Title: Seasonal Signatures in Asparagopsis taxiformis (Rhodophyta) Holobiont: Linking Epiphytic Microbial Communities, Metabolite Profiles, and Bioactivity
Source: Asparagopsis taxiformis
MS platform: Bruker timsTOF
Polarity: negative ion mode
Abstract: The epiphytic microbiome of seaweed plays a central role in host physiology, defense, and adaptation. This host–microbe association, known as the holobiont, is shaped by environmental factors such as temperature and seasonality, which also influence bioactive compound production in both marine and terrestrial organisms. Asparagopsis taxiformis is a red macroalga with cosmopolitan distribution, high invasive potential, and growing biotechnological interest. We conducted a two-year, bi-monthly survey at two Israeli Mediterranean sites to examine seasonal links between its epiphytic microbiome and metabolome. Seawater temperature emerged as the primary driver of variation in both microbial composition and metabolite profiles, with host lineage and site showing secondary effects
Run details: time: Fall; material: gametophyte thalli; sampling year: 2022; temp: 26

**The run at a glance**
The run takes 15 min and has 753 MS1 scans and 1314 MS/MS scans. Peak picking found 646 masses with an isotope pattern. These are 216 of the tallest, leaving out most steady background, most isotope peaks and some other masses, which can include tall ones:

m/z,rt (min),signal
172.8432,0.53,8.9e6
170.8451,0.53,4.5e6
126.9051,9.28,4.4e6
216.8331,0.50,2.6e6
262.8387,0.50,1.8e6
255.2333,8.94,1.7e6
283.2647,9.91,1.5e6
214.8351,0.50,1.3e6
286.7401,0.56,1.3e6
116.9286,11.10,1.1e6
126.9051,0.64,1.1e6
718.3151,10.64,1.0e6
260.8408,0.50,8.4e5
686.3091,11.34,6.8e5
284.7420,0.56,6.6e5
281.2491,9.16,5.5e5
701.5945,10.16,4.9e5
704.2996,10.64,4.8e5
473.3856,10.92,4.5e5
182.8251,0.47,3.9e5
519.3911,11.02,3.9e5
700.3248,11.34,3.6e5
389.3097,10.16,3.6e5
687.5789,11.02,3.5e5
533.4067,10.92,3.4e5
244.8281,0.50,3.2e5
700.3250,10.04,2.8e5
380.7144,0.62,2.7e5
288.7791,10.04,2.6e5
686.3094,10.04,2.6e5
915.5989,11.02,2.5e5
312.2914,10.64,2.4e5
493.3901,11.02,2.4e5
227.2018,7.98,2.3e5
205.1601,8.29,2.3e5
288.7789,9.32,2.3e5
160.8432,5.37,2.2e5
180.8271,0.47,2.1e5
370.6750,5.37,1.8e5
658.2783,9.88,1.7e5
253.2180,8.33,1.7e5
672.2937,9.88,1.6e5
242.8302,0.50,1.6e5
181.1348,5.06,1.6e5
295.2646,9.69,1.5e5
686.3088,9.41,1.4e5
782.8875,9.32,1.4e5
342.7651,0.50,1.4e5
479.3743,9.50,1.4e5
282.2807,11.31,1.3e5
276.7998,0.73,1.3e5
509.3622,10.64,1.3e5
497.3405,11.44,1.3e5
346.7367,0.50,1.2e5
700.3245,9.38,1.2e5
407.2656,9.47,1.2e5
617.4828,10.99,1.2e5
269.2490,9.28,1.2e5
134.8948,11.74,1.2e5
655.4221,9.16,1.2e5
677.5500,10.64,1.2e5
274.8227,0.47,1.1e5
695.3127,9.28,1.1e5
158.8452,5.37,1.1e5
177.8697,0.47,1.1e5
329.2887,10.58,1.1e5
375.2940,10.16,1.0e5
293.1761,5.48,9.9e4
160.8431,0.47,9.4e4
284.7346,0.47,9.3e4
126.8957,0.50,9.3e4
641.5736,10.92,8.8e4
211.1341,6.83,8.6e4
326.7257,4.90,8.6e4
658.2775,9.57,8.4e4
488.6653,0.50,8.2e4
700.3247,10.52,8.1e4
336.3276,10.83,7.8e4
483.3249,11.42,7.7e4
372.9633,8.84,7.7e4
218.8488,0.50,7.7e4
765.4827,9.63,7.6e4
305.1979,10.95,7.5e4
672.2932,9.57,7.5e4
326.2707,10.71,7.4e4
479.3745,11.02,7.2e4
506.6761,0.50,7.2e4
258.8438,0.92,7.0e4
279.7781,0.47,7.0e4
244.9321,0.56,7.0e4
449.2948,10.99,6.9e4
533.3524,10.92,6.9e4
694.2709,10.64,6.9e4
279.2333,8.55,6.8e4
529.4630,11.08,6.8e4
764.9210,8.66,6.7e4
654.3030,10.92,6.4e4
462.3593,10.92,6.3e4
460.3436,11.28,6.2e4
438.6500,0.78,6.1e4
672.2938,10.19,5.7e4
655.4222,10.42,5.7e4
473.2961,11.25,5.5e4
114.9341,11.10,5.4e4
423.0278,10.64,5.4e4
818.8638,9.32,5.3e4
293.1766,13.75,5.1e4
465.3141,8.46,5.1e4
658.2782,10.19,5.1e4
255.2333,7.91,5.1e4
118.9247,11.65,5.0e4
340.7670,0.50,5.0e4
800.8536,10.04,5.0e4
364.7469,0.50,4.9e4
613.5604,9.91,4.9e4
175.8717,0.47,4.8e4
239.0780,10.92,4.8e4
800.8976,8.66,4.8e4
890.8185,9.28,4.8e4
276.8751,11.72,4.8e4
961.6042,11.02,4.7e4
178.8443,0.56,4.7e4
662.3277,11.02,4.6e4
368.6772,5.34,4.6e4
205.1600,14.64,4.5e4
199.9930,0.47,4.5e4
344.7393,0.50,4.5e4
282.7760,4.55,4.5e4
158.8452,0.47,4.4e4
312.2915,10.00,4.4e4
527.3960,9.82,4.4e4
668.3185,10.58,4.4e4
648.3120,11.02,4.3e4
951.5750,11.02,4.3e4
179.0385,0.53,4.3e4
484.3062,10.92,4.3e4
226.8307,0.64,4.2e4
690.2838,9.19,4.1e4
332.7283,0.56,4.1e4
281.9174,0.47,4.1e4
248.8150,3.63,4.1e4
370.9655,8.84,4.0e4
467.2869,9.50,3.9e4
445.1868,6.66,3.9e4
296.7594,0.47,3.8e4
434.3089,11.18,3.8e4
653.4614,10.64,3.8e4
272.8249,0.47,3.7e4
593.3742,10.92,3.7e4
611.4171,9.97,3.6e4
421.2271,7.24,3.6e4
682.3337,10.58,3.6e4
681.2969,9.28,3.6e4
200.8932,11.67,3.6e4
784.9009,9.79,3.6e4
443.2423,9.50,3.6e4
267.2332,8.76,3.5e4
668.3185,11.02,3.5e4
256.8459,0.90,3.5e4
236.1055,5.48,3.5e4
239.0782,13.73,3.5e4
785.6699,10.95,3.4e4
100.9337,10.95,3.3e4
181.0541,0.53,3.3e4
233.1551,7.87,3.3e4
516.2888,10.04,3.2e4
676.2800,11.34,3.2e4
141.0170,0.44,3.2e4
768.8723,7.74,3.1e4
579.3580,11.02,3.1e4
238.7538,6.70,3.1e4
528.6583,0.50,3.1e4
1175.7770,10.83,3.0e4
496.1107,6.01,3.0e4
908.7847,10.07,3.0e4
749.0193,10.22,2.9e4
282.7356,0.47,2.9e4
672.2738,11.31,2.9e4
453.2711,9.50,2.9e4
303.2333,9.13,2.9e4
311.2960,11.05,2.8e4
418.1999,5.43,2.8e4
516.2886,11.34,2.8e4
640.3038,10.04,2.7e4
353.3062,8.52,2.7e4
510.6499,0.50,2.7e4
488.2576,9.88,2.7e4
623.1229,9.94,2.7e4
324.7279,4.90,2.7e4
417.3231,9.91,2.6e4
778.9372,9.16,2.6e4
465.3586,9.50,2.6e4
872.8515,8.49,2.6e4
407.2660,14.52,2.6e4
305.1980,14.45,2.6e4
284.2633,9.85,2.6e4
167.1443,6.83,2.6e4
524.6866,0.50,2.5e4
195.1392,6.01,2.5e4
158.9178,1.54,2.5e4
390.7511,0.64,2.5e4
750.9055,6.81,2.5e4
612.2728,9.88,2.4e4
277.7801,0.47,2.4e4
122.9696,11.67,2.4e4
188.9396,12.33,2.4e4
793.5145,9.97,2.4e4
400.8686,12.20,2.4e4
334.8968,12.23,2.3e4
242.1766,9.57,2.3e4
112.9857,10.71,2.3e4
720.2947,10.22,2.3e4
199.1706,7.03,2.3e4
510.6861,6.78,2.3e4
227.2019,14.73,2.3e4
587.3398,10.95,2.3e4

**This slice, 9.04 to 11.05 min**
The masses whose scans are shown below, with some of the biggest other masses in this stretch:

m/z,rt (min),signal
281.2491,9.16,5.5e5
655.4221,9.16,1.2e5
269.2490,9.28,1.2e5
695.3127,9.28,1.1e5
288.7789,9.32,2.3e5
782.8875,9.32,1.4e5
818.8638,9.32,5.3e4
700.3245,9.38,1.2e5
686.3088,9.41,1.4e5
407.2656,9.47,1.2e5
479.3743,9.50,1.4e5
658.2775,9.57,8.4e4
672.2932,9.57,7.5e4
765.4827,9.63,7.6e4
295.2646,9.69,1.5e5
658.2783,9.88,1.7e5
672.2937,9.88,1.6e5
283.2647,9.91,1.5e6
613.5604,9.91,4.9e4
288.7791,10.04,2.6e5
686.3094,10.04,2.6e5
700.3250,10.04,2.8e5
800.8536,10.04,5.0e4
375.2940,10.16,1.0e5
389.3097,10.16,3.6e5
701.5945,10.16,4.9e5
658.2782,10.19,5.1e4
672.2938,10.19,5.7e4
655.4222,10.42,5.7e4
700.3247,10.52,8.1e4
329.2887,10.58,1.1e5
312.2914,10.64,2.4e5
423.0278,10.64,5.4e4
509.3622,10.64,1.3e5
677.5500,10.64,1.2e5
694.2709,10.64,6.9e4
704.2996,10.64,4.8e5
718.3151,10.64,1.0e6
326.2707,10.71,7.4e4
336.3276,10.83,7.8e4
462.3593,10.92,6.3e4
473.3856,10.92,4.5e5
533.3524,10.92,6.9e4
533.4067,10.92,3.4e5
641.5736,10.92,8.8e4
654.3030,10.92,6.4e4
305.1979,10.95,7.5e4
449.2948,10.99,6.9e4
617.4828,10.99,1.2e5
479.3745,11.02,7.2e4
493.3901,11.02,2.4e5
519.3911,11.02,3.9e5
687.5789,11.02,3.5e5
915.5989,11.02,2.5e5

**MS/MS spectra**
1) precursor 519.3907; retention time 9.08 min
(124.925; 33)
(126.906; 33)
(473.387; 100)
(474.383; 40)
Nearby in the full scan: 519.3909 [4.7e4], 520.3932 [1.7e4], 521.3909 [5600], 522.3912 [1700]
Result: Composition C28H55O8-; not identified further. This scan alone may not settle the call. Much of the strong signal is not assigned to this ion.

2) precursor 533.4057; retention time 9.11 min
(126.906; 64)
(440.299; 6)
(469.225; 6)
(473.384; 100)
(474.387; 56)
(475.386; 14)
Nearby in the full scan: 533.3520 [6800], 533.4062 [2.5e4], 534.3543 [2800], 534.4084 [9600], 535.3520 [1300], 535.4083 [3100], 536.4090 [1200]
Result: Ion formula probably C29H57O8-. This ion alone may not settle the call. Much of the strong signal is not assigned to this ion.

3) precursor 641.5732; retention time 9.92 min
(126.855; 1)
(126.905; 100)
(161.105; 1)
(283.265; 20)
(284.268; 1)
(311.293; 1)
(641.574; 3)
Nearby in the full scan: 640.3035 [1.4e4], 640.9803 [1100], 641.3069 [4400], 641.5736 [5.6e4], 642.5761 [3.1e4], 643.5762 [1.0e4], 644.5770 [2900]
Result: Ion formula probably C39H77O6-. This ion alone may not settle the call. Much of the strong signal is not assigned to this ion.

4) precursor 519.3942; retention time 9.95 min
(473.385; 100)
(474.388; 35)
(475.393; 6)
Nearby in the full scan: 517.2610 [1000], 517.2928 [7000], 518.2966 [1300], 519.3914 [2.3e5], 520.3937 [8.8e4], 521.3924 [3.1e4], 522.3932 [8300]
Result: This mass peaks at the same time as that of scan 2, and together they fit one molecule, C27H54O6, as [M+CH3COO]- there and [M+HCOO]- here. Without that clue: Ion formula probably C34H51N2O2-. This scan alone may not settle the call.

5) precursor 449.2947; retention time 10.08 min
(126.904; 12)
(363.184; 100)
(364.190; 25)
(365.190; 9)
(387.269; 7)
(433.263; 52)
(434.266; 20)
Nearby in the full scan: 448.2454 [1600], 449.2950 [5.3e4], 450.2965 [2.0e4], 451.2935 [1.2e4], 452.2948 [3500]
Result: Formula candidates: C23H45O6S- 0.09. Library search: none.

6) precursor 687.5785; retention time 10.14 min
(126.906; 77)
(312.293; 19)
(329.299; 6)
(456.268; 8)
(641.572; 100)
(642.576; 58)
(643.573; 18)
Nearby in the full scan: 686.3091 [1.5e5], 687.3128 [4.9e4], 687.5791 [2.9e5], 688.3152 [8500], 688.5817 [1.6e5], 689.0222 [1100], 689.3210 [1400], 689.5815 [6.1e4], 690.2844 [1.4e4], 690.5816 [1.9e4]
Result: Ion formula probably C40H79O8-. This scan alone may not settle the call.

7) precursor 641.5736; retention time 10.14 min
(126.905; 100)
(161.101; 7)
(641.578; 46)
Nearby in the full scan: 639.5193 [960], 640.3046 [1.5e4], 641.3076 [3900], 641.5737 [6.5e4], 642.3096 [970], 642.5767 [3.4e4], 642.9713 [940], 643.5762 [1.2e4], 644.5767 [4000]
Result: Appears at about the same time as scan 6, whose fragments include this mass, so it may be a piece broken off in the ion source. Going by this scan only: Ion formula probably C39H77O6-. This scan alone may not settle the call. Much of the strong signal is not assigned to this ion.

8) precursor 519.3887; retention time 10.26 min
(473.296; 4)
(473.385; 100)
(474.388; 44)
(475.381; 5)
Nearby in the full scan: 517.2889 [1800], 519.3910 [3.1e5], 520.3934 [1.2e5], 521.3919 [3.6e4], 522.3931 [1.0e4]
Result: This mass peaks at the same time as that of scan 2, and together they fit one molecule, C27H54O6, as [M+CH3COO]- there and [M+HCOO]- here. So this ion is probably C28H55O8-.
Annotated peaks: 473.385 = C27H53O6- (CH2O2 lost)

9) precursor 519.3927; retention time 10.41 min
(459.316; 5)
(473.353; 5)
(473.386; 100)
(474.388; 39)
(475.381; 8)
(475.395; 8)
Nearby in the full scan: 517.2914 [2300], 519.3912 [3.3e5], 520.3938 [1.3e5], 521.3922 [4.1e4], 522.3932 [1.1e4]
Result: This mass peaks at the same time as that of scan 2, and together they fit one molecule, C27H54O6, as [M+CH3COO]- there and [M+HCOO]- here. So this ion is probably C28H55O8-.
Annotated peaks: 473.386 = C27H53O6- (CH2O2 lost)

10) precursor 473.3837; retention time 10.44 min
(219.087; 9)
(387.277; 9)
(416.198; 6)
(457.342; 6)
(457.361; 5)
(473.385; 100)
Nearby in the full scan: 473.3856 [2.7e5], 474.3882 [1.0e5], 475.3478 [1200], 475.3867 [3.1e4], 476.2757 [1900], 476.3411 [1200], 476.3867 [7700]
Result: This mass peaks at the same time as that of scan 2, and together they fit one molecule, C27H54O6, as [M+CH3COO]- there and [M-H]- here. The ion is then C27H53O6-.
Annotated peaks: 473.385 = precursor | 387.277 = C21H39O6- (C6H14 lost) | 219.087 = C9H15O6-

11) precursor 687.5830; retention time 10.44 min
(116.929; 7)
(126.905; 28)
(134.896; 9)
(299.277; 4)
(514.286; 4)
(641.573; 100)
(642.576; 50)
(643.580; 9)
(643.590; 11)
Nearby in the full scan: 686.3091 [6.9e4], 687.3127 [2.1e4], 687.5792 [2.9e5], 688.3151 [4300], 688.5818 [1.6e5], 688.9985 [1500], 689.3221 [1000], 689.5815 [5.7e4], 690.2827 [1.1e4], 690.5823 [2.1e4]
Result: Reads as inorganic or metal-containing ion.

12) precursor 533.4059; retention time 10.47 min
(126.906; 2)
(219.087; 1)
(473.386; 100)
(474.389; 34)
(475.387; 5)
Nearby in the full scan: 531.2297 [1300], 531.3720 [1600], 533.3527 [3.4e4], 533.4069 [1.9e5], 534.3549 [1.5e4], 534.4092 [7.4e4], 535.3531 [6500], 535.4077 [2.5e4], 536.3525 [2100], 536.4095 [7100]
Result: Ion formula probably C29H57O8-. This ion alone may not settle the call.
Annotated peaks: 473.386 = C27H53O6- (C2H4O2 lost)

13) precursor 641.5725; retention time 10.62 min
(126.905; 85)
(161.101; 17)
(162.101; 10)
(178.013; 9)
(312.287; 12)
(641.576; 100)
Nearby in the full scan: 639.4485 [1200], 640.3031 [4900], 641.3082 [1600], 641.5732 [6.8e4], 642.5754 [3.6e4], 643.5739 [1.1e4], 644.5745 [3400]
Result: This mass peaks at the same time as that of scan 6, whose fragments include this mass, so it may be a piece broken off in the ion source. Without that clue: Ion formula probably C39H77O6-. This scan alone may not settle the call. Much of the strong signal is not assigned to this ion.

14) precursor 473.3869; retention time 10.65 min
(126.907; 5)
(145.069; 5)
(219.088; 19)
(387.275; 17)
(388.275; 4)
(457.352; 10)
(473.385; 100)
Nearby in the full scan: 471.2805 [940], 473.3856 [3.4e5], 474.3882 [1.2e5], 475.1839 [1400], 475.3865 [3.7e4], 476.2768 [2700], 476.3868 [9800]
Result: This mass peaks at the same time as that of scan 2, and together they fit one molecule, C27H54O6, as [M+CH3COO]- there and [M-H]- here. So this ion is probably C27H53O6-.
Annotated peaks: 473.385 = precursor | 457.352 = C26H49O6- (CH4 lost) | 387.275 = C21H39O6- (C6H14 lost) | 219.088 = C9H15O6-

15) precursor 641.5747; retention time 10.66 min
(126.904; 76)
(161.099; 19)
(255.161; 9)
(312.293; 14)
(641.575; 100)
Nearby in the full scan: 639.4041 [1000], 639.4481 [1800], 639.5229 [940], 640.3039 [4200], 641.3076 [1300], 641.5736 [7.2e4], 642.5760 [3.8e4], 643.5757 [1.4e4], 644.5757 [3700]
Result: This mass peaks at the same time as that of scan 6, which has this ion among its fragments, so it may be a piece broken off in the ion source. Going by this scan only: Ion formula probably C39H77O6-. This scan alone may not settle the call. Much of the strong signal is not assigned to this ion.

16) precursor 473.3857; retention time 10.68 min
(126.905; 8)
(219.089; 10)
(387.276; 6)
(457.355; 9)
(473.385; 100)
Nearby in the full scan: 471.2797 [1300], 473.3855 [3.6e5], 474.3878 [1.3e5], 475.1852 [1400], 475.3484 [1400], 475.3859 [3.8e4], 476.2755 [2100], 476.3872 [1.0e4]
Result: This mass peaks at the same time as that of scan 2, and the two masses fit one molecule, C27H54O6, as [M+CH3COO]- there and [M-H]- here. So this ion is probably C27H53O6-.

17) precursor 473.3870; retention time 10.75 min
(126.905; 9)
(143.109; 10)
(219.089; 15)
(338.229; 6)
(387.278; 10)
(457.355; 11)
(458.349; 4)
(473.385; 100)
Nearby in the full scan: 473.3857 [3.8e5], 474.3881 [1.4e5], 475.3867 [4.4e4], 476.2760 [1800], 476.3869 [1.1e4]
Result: This mass peaks at the same time as that of scan 2, and the two masses fit one molecule, C27H54O6, as [M+CH3COO]- there and [M-H]- here. That would make the ion C27H53O6-.

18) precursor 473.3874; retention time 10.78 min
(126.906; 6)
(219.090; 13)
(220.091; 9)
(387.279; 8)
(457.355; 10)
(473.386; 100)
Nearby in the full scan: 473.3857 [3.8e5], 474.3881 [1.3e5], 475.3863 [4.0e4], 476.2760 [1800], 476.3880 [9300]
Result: This mass peaks at the same time as that of scan 2, and together they fit one molecule, C27H54O6, as [M+CH3COO]- there and [M-H]- here. So this ion is probably C27H53O6-.

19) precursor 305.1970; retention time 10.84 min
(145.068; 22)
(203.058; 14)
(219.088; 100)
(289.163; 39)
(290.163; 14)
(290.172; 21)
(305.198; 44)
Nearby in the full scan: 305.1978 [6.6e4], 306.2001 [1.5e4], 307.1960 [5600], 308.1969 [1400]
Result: Ion formula probably C15H29O6-. This scan alone may not settle the call.

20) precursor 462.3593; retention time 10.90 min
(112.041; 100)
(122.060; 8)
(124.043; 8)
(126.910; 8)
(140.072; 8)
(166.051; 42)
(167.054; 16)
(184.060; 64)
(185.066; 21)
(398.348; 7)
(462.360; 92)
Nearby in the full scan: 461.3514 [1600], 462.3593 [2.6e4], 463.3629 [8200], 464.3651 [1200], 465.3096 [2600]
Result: No formula scored well. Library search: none.

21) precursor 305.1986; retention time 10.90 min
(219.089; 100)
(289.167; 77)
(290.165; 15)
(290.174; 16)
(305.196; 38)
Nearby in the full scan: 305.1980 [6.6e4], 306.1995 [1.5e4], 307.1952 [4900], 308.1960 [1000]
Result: Ion formula probably C15H29O6-. This scan alone may not settle the call.

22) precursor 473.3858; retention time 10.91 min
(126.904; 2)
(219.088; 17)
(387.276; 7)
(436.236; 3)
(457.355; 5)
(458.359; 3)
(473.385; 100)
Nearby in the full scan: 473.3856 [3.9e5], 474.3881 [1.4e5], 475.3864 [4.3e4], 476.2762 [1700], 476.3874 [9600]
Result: This mass peaks at the same time as that of scan 2, and the two masses fit one molecule, C27H54O6, as [M+CH3COO]- there and [M-H]- here. The ion is then C27H53O6-.
Annotated peaks: 473.385 = precursor | 457.355 = C26H49O6- (CH4 lost) | 387.276 = C21H39O6- (C6H14 lost) | 219.088 = C9H15O6-

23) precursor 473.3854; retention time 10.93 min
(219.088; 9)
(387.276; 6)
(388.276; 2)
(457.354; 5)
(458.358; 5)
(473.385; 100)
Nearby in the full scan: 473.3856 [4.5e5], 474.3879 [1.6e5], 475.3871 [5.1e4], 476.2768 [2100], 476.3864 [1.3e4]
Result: This mass peaks at the same time as that of scan 2, and the two masses fit one molecule, C27H54O6, as [M+CH3COO]- there and [M-H]- here. That would make the ion C27H53O6-.
Annotated peaks: 473.385 = precursor | 457.354 = C26H49O6- (CH4 lost) | 387.276 = C21H39O6- (C6H14 lost) | 219.088 = C9H15O6-

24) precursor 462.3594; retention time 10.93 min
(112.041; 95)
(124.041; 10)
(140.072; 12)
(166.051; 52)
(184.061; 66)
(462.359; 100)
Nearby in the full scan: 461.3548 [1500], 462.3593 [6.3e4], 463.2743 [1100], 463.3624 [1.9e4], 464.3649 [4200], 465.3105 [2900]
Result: Ion formula probably C28H48NO4-.
Annotated peaks: 462.359 = precursor | 184.061 = C8H10NO4- | 166.051 = C8H8NO3- | 140.072 = C7H10NO2- | 124.041 = C6H6NO2- | 112.041 = C5H6NO2-

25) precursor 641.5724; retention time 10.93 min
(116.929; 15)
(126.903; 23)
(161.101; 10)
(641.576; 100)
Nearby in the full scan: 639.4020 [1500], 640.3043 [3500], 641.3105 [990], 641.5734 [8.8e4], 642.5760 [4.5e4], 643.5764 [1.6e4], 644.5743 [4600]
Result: This mass peaks at the same time as that of scan 6, which has this ion among its fragments, so it may be a piece formed before the scan. Going by this scan only: Ion formula probably C39H77O6-. This ion alone may not settle the call.

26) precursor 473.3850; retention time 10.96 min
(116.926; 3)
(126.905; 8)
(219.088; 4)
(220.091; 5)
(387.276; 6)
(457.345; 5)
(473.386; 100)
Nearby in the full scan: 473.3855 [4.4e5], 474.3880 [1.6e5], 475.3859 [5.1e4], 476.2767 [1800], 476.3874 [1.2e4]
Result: This mass peaks at the same time as that of scan 2, and together they fit one molecule, C27H54O6, as [M+CH3COO]- there and [M-H]- here. That would make the ion C27H53O6-.

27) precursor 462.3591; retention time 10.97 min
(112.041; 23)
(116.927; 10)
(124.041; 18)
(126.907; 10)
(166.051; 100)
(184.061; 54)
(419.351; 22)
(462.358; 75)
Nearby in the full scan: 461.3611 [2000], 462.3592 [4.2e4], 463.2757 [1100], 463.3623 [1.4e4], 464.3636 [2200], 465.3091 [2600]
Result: Ion formula probably C28H48NO4-.
Annotated peaks: 462.358 = precursor | 184.061 = C8H10NO4- | 166.051 = C8H8NO3- | 124.041 = C6H6NO2- | 112.041 = C5H6NO2-

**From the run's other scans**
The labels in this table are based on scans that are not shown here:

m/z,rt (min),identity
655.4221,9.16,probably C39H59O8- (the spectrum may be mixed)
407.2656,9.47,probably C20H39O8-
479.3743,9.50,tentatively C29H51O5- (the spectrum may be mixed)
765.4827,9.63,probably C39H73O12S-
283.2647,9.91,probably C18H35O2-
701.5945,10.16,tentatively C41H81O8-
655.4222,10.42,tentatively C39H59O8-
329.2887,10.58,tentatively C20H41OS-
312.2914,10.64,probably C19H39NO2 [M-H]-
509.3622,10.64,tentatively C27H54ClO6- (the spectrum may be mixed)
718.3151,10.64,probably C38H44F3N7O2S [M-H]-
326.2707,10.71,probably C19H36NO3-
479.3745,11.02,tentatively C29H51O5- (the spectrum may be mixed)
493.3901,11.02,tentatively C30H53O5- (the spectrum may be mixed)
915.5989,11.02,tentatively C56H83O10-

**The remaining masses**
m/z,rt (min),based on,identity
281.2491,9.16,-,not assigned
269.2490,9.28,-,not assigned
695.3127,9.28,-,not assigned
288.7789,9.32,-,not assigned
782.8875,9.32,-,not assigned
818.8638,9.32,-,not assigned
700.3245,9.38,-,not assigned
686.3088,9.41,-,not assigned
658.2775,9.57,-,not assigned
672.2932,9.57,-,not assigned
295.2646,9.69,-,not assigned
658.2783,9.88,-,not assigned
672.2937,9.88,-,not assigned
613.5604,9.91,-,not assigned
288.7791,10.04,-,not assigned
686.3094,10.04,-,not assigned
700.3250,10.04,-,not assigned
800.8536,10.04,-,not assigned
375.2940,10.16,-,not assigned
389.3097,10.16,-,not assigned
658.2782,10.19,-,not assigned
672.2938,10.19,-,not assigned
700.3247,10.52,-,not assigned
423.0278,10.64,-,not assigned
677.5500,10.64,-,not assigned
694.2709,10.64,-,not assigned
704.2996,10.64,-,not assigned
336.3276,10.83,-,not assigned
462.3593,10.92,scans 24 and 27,tentatively C28H48NO4-
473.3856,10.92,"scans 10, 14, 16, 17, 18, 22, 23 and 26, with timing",probably [M-H]- of the molecule that gives 533.4067 (tentatively C27H54O6)
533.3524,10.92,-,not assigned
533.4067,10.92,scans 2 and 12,"tentatively C29H57O8- (the spectrum may be mixed), which with 473.3856 and 519.3911 fits [M+CH3COO]- of C27H54O6"
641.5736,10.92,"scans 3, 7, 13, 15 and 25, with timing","C39H77O6-, probably an in-source fragment of the molecule that gives 687.5789 (tentatively C40H79O8-)"
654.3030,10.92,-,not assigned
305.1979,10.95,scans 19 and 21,tentatively C15H29O6-
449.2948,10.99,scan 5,not assigned
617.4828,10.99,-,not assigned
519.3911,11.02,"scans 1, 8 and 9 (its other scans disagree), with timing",probably [M+HCOO]- of the molecule that gives 533.4067 (tentatively C27H54O6)
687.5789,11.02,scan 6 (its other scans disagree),tentatively C40H79O8-

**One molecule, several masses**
- At 10.92 min, 3 masses probably come from one molecule, C27H54O6: 533.4067 [M+CH3COO]-, 473.3856 [M-H]- and 519.3911 [M+HCOO]-.